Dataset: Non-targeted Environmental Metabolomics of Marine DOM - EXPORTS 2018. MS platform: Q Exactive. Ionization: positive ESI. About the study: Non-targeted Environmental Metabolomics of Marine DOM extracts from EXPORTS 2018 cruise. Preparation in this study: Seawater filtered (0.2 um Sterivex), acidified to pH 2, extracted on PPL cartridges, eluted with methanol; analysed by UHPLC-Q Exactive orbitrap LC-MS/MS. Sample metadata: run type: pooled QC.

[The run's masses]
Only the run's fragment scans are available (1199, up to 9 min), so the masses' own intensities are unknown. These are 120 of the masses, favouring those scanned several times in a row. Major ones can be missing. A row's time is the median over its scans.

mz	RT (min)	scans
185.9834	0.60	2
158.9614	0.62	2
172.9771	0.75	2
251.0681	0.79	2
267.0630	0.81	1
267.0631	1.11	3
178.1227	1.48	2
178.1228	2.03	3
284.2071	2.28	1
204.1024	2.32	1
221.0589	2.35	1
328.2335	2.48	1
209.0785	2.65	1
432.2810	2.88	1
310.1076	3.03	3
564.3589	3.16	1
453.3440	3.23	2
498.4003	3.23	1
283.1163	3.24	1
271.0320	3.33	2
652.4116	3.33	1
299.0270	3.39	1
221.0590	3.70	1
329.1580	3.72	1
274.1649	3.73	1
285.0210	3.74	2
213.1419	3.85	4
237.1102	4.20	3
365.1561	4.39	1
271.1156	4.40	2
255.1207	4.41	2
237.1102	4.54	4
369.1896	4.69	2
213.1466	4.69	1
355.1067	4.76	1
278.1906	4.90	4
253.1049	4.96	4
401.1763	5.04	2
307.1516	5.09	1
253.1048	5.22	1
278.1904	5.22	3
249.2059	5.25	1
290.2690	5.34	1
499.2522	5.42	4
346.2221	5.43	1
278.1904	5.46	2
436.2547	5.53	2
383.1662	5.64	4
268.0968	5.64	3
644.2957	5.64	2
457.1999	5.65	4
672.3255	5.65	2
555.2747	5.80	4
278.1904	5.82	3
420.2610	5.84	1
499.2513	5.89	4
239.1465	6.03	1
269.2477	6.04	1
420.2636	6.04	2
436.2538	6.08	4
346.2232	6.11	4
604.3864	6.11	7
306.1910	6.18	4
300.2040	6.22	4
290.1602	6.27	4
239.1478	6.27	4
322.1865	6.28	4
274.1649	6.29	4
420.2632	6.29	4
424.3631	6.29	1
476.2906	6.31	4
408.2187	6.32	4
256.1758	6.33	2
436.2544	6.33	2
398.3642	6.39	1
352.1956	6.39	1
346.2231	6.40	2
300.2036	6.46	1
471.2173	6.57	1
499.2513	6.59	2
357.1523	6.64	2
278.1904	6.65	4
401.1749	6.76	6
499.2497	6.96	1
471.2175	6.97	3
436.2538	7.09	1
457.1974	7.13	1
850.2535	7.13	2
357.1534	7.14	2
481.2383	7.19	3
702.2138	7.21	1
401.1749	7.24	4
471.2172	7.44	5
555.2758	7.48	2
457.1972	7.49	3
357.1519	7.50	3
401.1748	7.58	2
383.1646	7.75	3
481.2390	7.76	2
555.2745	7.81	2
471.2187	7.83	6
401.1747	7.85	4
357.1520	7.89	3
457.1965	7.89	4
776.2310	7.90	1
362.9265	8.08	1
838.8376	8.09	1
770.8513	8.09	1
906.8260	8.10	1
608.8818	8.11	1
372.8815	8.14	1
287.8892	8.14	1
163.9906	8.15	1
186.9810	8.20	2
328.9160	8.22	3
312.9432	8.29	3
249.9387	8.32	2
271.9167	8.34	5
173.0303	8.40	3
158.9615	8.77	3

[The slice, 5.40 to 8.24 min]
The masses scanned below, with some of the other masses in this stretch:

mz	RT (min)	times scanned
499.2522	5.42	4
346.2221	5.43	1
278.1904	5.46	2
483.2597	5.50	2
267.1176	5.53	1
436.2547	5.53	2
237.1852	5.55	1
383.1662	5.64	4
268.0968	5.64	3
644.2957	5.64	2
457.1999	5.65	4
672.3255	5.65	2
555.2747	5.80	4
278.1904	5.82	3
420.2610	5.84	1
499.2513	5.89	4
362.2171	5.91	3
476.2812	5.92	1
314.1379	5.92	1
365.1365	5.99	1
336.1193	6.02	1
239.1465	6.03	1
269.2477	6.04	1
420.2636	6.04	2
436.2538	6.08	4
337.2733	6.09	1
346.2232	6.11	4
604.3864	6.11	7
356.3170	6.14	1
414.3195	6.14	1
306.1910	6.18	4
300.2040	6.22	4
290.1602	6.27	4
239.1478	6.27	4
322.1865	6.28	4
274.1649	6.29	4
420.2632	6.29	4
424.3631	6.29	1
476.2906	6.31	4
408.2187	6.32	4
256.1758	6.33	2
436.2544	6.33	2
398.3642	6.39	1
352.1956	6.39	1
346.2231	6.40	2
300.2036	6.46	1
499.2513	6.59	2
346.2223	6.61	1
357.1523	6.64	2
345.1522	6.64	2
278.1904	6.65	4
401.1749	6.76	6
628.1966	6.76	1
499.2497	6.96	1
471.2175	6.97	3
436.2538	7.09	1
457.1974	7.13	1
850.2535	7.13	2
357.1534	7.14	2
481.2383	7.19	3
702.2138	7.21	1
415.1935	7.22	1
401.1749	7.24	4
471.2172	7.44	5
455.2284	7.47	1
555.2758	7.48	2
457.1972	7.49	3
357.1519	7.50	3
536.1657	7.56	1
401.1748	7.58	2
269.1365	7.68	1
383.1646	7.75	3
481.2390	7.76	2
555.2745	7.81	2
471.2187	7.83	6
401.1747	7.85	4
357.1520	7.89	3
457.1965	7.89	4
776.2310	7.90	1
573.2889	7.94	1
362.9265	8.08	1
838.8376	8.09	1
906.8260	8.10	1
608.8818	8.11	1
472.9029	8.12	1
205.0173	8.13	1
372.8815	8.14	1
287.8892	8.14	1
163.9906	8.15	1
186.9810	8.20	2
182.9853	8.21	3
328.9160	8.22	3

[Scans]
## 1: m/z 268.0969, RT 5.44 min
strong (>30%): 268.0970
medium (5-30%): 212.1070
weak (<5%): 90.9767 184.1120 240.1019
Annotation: The ion is C16H14NO3+. (p = 1.00). Class: Coumarins and derivatives.
Peak formulas, by exact mass:
268.0970 C16H14NO3+ precursor
240.1019 C15H14NO2+ (CO lost)
212.1070 C14H14NO+ (C2O2 lost)
184.1120 C13H14N+ (C3O3 lost)

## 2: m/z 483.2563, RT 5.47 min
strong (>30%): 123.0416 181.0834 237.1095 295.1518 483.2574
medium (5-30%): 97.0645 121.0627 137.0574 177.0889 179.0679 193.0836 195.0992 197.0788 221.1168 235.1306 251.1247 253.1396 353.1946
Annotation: Low-mass fragments fit 97.0645 C6H9O+. Formula candidates: C23H40NaO9+ 0.24. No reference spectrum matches.

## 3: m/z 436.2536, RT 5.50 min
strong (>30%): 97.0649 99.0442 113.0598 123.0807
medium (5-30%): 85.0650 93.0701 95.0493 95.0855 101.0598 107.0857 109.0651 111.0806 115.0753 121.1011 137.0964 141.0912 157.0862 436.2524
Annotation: C20H38NO9+; most likely C20H34O9 as [M+NH4]+. No structure assigned. (p = 0.86).
Peak formulas, by exact mass:
436.2524 C20H38NO9+ precursor
157.0862 C8H13O3+
141.0912 C8H13O2+
137.0964 C9H13O+
121.1011 C9H13+
115.0753 C6H11O2+
113.0598 C6H9O2+
111.0806 C7H11O+
109.0651 C7H9O+
107.0857 C8H11+
101.0598 C5H9O2+
99.0442 C5H7O2+
97.0649 C6H9O+
95.0855 C7H11+
95.0493 C6H7O+
93.0701 C7H9+
85.0650 C5H9O+

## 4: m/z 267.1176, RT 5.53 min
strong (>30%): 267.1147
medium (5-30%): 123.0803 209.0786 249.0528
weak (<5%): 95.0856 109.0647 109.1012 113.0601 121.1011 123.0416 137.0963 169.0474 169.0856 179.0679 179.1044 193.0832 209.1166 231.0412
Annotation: Low-mass fragments fit 137.0963 C9H13O+, 121.1011 C9H13+, 113.0601 C6H9O2+, 109.1012 C8H13+, 109.0647 C7H9O+, 95.0856 C7H11+. No confident formula. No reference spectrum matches.

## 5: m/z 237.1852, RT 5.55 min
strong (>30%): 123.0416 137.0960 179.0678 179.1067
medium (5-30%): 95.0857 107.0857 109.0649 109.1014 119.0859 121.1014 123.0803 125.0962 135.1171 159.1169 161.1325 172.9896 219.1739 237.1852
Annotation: The ion is C15H25O2+. (p = 1.00).
Peak formulas, by exact mass:
237.1852 C15H25O2+ precursor
219.1739 C15H23O+ (H2O lost)
179.1067 C11H15O2+ (C4H10 lost)
161.1325 C12H17+ (C3H8O2 lost)
159.1169 C12H15+
137.0960 C9H13O+
135.1171 C10H15+
125.0962 C8H13O+
121.1014 C9H13+
119.0859 C9H11+
109.1014 C8H13+
109.0649 C7H9O+
107.0857 C8H11+
95.0857 C7H11+

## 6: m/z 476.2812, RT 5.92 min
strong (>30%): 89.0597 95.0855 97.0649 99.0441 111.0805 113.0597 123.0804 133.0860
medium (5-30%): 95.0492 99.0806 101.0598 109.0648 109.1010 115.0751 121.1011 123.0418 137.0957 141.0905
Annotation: Low-mass fragments fit 137.0957 C9H13O+, 133.0860 C6H13O3+, 121.1011 C9H13+, 115.0751 C6H11O2+, 113.0597 C6H9O2+, 111.0805 C7H11O+, 109.1010 C8H13+, 109.0648 C7H9O+, 101.0598 C5H9O2+, 99.0806 C6H11O+, 99.0441 C5H7O2+, 97.0649 C6H9O+, 95.0855 C7H11+, 95.0492 C6H7O+, 89.0597 C4H9O2+. Often a marker: 133.0860 (polyethylene glycol unit), 89.0597 (polyethylene glycol unit); isomers are possible. No confident formula. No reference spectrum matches.

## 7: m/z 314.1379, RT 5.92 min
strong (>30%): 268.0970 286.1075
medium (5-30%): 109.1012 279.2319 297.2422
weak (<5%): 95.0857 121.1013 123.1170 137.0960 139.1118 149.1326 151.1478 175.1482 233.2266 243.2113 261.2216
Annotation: Likely Coumarin 314, CCOC(=O)c1cc2cc3c4c(c2oc1=O)CCCN4CCC3 (C18H19NO4, [M+H]+). (p = 0.79). Class: Coumarins and derivatives.
Peak formulas, by exact mass:
286.1075 C16H16NO4+ (C2H4 lost)
268.0970 C16H14NO3+ (C2H6O lost)
137.0960 C9H13O+
109.1012 C8H13+
Chance of each structure for C18H19NO4 [M+H]+:
Coumarin 314, CCOC(=O)c1cc2cc3c4c(c2oc1=O)CCCN4CCC3 (79%)
other (21%)

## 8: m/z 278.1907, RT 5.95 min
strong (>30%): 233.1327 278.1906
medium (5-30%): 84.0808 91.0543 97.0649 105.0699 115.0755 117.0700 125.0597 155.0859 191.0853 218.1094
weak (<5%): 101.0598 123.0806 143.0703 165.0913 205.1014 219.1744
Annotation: The ion is C20H24N+. (p = 1.00). Class: Dibenzocycloheptenes.
Peak formulas, by exact mass:
278.1906 C20H24N+ precursor
233.1327 C18H17+ (C2H7N lost)
218.1094 C17H14+•
205.1014 C16H13+ (C4H11N lost)
191.0853 C15H11+ (C5H13N lost)
155.0859 C12H11+
117.0700 C9H9+
105.0699 C8H9+
91.0543 C7H7+
84.0808 C5H10N+

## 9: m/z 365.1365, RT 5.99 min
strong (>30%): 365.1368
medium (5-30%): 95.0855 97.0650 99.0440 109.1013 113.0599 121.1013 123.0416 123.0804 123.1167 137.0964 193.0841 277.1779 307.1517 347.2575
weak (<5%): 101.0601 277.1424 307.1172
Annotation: Ion formula probably C20H22NaO5+. (p = 0.60).
Peak formulas, by exact mass:
365.1368 C20H22NaO5+ precursor
193.0841 C9H14NaO3+
137.0964 C9H13O+
123.1167 C9H15+
121.1013 C9H13+
113.0599 C6H9O2+
109.1013 C8H13+
101.0601 C5H9O2+
99.0440 C5H7O2+
97.0650 C6H9O+
95.0855 C7H11+

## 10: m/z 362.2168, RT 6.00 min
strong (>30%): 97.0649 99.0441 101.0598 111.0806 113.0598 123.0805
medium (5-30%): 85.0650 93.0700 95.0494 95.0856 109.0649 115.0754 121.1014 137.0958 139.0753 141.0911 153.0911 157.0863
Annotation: C17H32NO7+; most likely C17H28O7 as [M+NH4]+. No structure assigned. (p = 0.84).
Peak formulas, by exact mass:
157.0863 C8H13O3+
153.0911 C9H13O2+
141.0911 C8H13O2+
139.0753 C8H11O2+
137.0958 C9H13O+
121.1014 C9H13+
115.0754 C6H11O2+
113.0598 C6H9O2+
111.0806 C7H11O+
109.0649 C7H9O+
101.0598 C5H9O2+
99.0441 C5H7O2+
97.0649 C6H9O+
95.0856 C7H11+
95.0494 C6H7O+
93.0700 C7H9+
85.0650 C5H9O+

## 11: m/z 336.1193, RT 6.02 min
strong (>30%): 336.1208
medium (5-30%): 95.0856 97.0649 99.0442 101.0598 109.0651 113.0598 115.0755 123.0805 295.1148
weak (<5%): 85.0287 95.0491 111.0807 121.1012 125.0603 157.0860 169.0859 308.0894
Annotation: Low-mass fragments fit 157.0860 C8H13O3+, 125.0603 C7H9O2+, 121.1012 C9H13+, 115.0755 C6H11O2+, 113.0598 C6H9O2+, 111.0807 C7H11O+, 109.0651 C7H9O+, 101.0598 C5H9O2+, 99.0442 C5H7O2+, 97.0649 C6H9O+, 95.0856 C7H11+, 95.0491 C6H7O+, 85.0287 C4H5O2+. No confident formula. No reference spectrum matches.

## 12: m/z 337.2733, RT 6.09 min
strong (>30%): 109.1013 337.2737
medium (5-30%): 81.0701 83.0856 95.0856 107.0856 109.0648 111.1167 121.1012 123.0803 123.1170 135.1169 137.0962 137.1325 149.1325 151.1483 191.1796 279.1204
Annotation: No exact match. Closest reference: FA 20:3 ([M+H]+ 307.2632), shifted by +30.0106 (+CH2O). Ion C21H37O3+, neutral C21H36O3. The scaffold is a hypothesis.
Peak formulas, by exact mass:
337.2737 C21H37O3+ precursor
151.1483 C11H19+
149.1325 C11H17+
137.1325 C10H17+
137.0962 C9H13O+
135.1169 C10H15+
123.1170 C9H15+
121.1012 C9H13+
111.1167 C8H15+
109.1013 C8H13+
109.0648 C7H9O+
107.0856 C8H11+
95.0856 C7H11+
83.0856 C6H11+
81.0701 C6H9+

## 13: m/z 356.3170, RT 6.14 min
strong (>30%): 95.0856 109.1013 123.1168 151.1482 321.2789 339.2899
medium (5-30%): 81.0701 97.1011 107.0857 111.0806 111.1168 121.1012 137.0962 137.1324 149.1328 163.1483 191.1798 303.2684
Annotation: C21H42NO3+; most likely C21H38O3 as [M+NH4]+. No structure assigned. (p = 0.98).
Peak formulas, by exact mass:
339.2899 C21H39O3+ (NH3 lost)
321.2789 C21H37O2+ (H2O + NH3 lost)
303.2684 C21H35O+ (2 H2O + NH3 lost)
191.1798 C14H23+
163.1483 C12H19+
151.1482 C11H19+
149.1328 C11H17+
137.1324 C10H17+
137.0962 C9H13O+
123.1168 C9H15+
121.1012 C9H13+
111.1168 C8H15+
111.0806 C7H11O+
109.1013 C8H13+
107.0857 C8H11+
97.1011 C7H13+
95.0856 C7H11+
81.0701 C6H9+

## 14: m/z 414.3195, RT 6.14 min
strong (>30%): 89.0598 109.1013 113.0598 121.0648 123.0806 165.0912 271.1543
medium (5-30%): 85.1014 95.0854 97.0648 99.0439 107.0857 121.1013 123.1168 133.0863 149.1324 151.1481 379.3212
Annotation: C23H44NO5+; most likely C23H40O5 as [M+NH4]+. No structure assigned. (p = 0.93).
Peak formulas, by exact mass:
271.1543 C14H23O5+
165.0912 C10H13O2+
151.1481 C11H19+
149.1324 C11H17+
123.1168 C9H15+
121.1013 C9H13+
121.0648 C8H9O+
113.0598 C6H9O2+
109.1013 C8H13+
107.0857 C8H11+
99.0439 C5H7O2+
97.0648 C6H9O+
95.0854 C7H11+
85.1014 C6H13+

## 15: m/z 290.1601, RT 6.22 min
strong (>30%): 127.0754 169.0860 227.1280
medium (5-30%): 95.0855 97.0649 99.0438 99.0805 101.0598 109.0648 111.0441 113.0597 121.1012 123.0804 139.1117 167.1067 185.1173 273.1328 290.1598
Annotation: The ion is C13H24NO6+. (p = 0.95).
Peak formulas, by exact mass:
290.1598 C13H24NO6+ precursor
273.1328 C13H21O6+ (NH3 lost)
227.1280 C12H19O4+ (CH5NO2 lost)
185.1173 C10H17O3+
169.0860 C9H13O3+
167.1067 C10H15O2+
139.1117 C9H15O+
127.0754 C7H11O2+
121.1012 C9H13+
113.0597 C6H9O2+
111.0441 C6H7O2+
109.0648 C7H9O+
101.0598 C5H9O2+
99.0805 C6H11O+
99.0438 C5H7O2+
97.0649 C6H9O+
95.0855 C7H11+

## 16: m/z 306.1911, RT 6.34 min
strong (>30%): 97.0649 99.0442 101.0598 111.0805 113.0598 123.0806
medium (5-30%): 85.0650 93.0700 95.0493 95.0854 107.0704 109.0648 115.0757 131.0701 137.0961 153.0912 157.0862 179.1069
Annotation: Ion formula probably C14H28NO6+. (p = 0.83).
Peak formulas, by exact mass:
179.1069 C11H15O2+
157.0862 C8H13O3+
153.0912 C9H13O2+
137.0961 C9H13O+
131.0701 C6H11O3+
115.0757 C6H11O2+
113.0598 C6H9O2+
111.0805 C7H11O+
109.0648 C7H9O+
107.0704 C4H11O3+
101.0598 C5H9O2+
99.0442 C5H7O2+
97.0649 C6H9O+
95.0854 C7H11+
95.0493 C6H7O+
93.0700 C7H9+
85.0650 C5H9O+

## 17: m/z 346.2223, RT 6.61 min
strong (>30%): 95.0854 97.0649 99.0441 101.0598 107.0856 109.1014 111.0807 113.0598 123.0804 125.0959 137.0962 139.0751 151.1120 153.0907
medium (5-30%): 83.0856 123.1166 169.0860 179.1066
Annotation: The ion is C17H32NO6+. (p = 0.96).
Peak formulas, by exact mass:
179.1066 C11H15O2+
169.0860 C9H13O3+
153.0907 C9H13O2+
151.1120 C10H15O+
139.0751 C8H11O2+
137.0962 C9H13O+
125.0959 C8H13O+
123.1166 C9H15+
113.0598 C6H9O2+
111.0807 C7H11O+
109.1014 C8H13+
107.0856 C8H11+
101.0598 C5H9O2+
99.0441 C5H7O2+
97.0649 C6H9O+
95.0854 C7H11+
83.0856 C6H11+

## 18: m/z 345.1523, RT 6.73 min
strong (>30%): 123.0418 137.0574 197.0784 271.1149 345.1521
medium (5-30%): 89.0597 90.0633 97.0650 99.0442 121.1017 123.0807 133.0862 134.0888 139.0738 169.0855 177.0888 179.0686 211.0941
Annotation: C14H26NaO8+; most likely C14H26O8 as [M+Na]+. No structure assigned. (p = 0.74).
Peak formulas, by exact mass:
345.1521 C14H26NaO8+ precursor
271.1149 C11H20NaO6+ (C3H6O2 lost)
211.0941 C9H16NaO4+
197.0784 C8H14NaO4+
177.0888 C9H14NaO2+
169.0855 C9H13O3+
139.0738 C6H12NaO2+
133.0862 C6H13O3+
121.1017 C9H13+
99.0442 C5H7O2+
97.0650 C6H9O+
89.0597 C4H9O2+

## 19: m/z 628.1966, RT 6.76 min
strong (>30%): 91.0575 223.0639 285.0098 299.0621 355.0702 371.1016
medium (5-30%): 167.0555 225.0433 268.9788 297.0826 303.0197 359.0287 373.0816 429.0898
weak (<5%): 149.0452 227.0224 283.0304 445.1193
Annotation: Reads as siloxane background ion. (p = 0.95)

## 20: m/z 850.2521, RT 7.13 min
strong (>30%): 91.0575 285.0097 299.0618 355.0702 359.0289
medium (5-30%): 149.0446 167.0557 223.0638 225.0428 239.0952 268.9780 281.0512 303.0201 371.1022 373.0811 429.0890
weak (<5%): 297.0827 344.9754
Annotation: Reads as siloxane background ion. (p = 0.95)

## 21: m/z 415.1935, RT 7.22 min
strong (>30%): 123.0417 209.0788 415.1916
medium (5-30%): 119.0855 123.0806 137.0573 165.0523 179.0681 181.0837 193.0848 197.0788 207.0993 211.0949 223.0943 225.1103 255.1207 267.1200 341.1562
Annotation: Low-mass fragments fit 119.0855 C9H11+. No confident formula. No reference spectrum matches.

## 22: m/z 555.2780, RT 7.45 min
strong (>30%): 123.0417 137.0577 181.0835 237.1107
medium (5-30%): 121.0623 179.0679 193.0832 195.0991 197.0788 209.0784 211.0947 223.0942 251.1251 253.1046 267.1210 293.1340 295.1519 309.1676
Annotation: Formula candidates: C26H44NaO11+ 0.22. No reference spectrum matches.

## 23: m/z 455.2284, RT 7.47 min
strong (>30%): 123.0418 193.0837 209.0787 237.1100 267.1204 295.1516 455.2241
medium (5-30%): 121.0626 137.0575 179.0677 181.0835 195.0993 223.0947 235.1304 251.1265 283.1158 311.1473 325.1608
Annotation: No confident formula. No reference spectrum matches.

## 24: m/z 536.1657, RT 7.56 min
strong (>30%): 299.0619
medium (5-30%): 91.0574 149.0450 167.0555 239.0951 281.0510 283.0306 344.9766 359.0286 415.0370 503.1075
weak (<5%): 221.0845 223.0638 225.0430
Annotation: Reads as siloxane background ion. (p = 0.95)

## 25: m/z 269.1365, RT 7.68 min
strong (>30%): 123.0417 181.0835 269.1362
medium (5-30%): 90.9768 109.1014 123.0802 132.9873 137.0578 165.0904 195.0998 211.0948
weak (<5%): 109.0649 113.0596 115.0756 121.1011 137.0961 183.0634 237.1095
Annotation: Mass differences fit CH4O to 237.1095. Low-mass fragments fit 137.0961 C9H13O+, 121.1011 C9H13+, 115.0756 C6H11O2+, 113.0596 C6H9O2+, 109.1014 C8H13+. No confident formula. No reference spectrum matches.

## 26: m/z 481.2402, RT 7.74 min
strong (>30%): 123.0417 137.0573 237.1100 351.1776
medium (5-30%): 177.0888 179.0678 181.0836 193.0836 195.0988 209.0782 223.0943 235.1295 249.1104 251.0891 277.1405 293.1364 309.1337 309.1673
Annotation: C23H38NaO9+; most likely C23H38O9 as [M+Na]+. No structure assigned. (p = 0.78).
Peak formulas, by exact mass:
351.1776 C17H28NaO6+
309.1673 C15H26NaO5+
309.1337 C16H21O6+
293.1364 C14H22NaO5+
277.1405 C14H22NaO4+
251.0891 C11H16NaO5+
249.1104 C12H18NaO4+
237.1100 C11H18NaO4+
223.0943 C10H16NaO4+
209.0782 C9H14NaO4+
195.0988 C9H16NaO3+
193.0836 C9H14NaO3+
181.0836 C8H14NaO3+
177.0888 C9H14NaO2+

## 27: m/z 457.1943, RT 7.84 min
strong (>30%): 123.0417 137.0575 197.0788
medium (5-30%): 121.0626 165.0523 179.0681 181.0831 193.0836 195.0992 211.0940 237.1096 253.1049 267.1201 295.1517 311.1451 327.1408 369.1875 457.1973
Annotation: Formula candidates: C22H30N2NaO7+ 0.21. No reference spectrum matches.

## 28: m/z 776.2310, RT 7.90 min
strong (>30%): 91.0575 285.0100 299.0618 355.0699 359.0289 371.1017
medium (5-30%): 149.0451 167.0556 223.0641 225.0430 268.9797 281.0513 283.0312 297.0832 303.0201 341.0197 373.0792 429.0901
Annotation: Reads as siloxane background ion. (p = 0.95)

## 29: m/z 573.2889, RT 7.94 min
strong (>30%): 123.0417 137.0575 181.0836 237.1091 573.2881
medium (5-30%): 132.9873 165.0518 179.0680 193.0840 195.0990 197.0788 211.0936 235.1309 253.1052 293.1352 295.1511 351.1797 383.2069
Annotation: Formula candidates: C26H46NaO12+ 0.30. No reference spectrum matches.

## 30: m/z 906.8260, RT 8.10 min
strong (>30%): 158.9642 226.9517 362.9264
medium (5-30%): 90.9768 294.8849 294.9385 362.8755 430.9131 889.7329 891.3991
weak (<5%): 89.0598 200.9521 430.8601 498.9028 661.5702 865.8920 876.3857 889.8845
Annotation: Reads as salt cluster ion. (p = 0.90)

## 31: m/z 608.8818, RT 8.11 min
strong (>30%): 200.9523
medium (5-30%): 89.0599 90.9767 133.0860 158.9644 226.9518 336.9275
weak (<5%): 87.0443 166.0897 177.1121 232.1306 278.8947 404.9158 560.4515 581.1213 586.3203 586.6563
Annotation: Reads as inorganic or metal-containing ion. (p = 0.80)

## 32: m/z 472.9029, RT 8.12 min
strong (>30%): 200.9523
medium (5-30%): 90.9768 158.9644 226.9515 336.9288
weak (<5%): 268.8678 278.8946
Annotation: Reads as inorganic or metal-containing ion. (p = 0.80)

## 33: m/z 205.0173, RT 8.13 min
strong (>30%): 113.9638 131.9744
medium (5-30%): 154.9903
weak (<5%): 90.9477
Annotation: Reads as inorganic or metal-containing ion. (p = 0.80)

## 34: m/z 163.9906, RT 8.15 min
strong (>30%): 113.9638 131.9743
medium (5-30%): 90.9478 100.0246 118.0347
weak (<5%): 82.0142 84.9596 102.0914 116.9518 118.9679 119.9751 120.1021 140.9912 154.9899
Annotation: Probably not a sample metabolite as such: iron adduct ion, FeC5H6N3+. (p = 0.90)

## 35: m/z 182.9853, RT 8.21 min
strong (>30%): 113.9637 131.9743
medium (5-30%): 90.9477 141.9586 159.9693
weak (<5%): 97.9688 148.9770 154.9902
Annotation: Reads as inorganic or metal-containing ion. (p = 0.80)

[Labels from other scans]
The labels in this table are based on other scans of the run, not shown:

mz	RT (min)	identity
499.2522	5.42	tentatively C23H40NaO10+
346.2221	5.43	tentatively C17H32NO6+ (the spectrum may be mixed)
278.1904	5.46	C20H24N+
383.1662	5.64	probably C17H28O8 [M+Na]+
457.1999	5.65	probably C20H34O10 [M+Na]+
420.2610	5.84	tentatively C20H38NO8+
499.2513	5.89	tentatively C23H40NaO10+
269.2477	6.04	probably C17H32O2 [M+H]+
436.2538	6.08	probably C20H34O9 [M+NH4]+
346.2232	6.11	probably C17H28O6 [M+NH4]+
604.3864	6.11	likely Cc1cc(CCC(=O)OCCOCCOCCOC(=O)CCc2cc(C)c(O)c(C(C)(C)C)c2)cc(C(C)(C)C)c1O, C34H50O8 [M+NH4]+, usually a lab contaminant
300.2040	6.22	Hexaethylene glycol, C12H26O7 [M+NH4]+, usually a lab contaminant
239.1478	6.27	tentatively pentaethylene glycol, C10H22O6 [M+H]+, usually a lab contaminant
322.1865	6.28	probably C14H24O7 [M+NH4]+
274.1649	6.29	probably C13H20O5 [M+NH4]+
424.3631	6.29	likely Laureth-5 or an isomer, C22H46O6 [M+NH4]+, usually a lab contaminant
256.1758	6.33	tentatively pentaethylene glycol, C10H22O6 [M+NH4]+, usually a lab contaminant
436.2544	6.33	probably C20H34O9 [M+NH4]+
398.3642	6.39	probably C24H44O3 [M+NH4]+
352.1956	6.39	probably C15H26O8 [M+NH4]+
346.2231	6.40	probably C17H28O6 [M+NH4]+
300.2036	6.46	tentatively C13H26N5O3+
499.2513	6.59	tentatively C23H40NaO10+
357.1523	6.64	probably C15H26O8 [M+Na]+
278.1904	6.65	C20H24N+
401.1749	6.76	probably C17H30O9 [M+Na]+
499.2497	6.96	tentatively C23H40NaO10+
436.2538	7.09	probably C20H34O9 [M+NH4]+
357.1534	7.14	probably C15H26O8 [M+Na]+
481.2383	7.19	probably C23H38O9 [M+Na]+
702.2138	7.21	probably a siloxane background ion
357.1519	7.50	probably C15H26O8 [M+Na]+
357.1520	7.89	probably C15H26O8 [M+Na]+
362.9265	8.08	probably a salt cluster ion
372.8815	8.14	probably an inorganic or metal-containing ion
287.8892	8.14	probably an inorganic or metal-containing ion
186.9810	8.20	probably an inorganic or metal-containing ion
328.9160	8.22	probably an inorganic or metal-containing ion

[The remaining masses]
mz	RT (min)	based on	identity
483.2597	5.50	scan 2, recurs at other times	unknown (perhaps background, or a peak's tail)
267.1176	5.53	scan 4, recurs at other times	unknown (perhaps background, or a peak's tail)
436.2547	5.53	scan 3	probably C20H34O9 [M+NH4]+
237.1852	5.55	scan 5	C15H25O2+
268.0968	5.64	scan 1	C16H14NO3+
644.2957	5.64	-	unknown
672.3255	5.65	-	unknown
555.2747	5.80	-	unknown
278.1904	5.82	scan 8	C20H24N+
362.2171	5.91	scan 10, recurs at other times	probably C17H28O7 [M+NH4]+ (perhaps background, or a peak's tail)
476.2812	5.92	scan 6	unknown
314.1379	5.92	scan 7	likely Coumarin 314, C18H19NO4 [M+H]+, usually a lab contaminant
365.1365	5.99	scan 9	tentatively C20H22NaO5+
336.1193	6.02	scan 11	unknown
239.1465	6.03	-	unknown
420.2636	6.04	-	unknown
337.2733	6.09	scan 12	probably C21H36O3 [M+H]+
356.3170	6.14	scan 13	probably C21H38O3 [M+NH4]+
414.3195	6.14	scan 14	probably C23H40O5 [M+NH4]+
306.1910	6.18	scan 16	tentatively C14H28NO6+
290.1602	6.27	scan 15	C13H24NO6+
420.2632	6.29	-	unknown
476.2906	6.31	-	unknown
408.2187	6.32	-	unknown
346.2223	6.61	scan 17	C17H32NO6+
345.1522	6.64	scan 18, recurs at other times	probably C14H26O8 [M+Na]+ (perhaps background, or a peak's tail)
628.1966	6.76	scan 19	probably a siloxane background ion
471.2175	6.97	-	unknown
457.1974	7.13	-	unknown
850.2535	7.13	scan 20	probably a siloxane background ion
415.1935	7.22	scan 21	unknown
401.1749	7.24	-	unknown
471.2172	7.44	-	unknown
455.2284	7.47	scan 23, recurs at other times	unknown (perhaps background, or a peak's tail)
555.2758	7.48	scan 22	unknown
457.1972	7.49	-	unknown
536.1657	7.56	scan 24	probably a siloxane background ion
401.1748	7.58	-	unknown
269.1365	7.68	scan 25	unknown
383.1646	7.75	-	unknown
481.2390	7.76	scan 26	probably C23H38O9 [M+Na]+
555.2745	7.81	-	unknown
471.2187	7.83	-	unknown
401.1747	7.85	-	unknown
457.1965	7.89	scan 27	unknown
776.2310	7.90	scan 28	probably a siloxane background ion
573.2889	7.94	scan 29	unknown
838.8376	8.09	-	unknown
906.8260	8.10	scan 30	probably a salt cluster ion
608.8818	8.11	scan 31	probably an inorganic or metal-containing ion
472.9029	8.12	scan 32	probably an inorganic or metal-containing ion
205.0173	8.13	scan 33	probably an inorganic or metal-containing ion
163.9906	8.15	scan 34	probably an iron adduct ion
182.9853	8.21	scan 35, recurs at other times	probably an inorganic or metal-containing ion (perhaps background, or a peak's tail)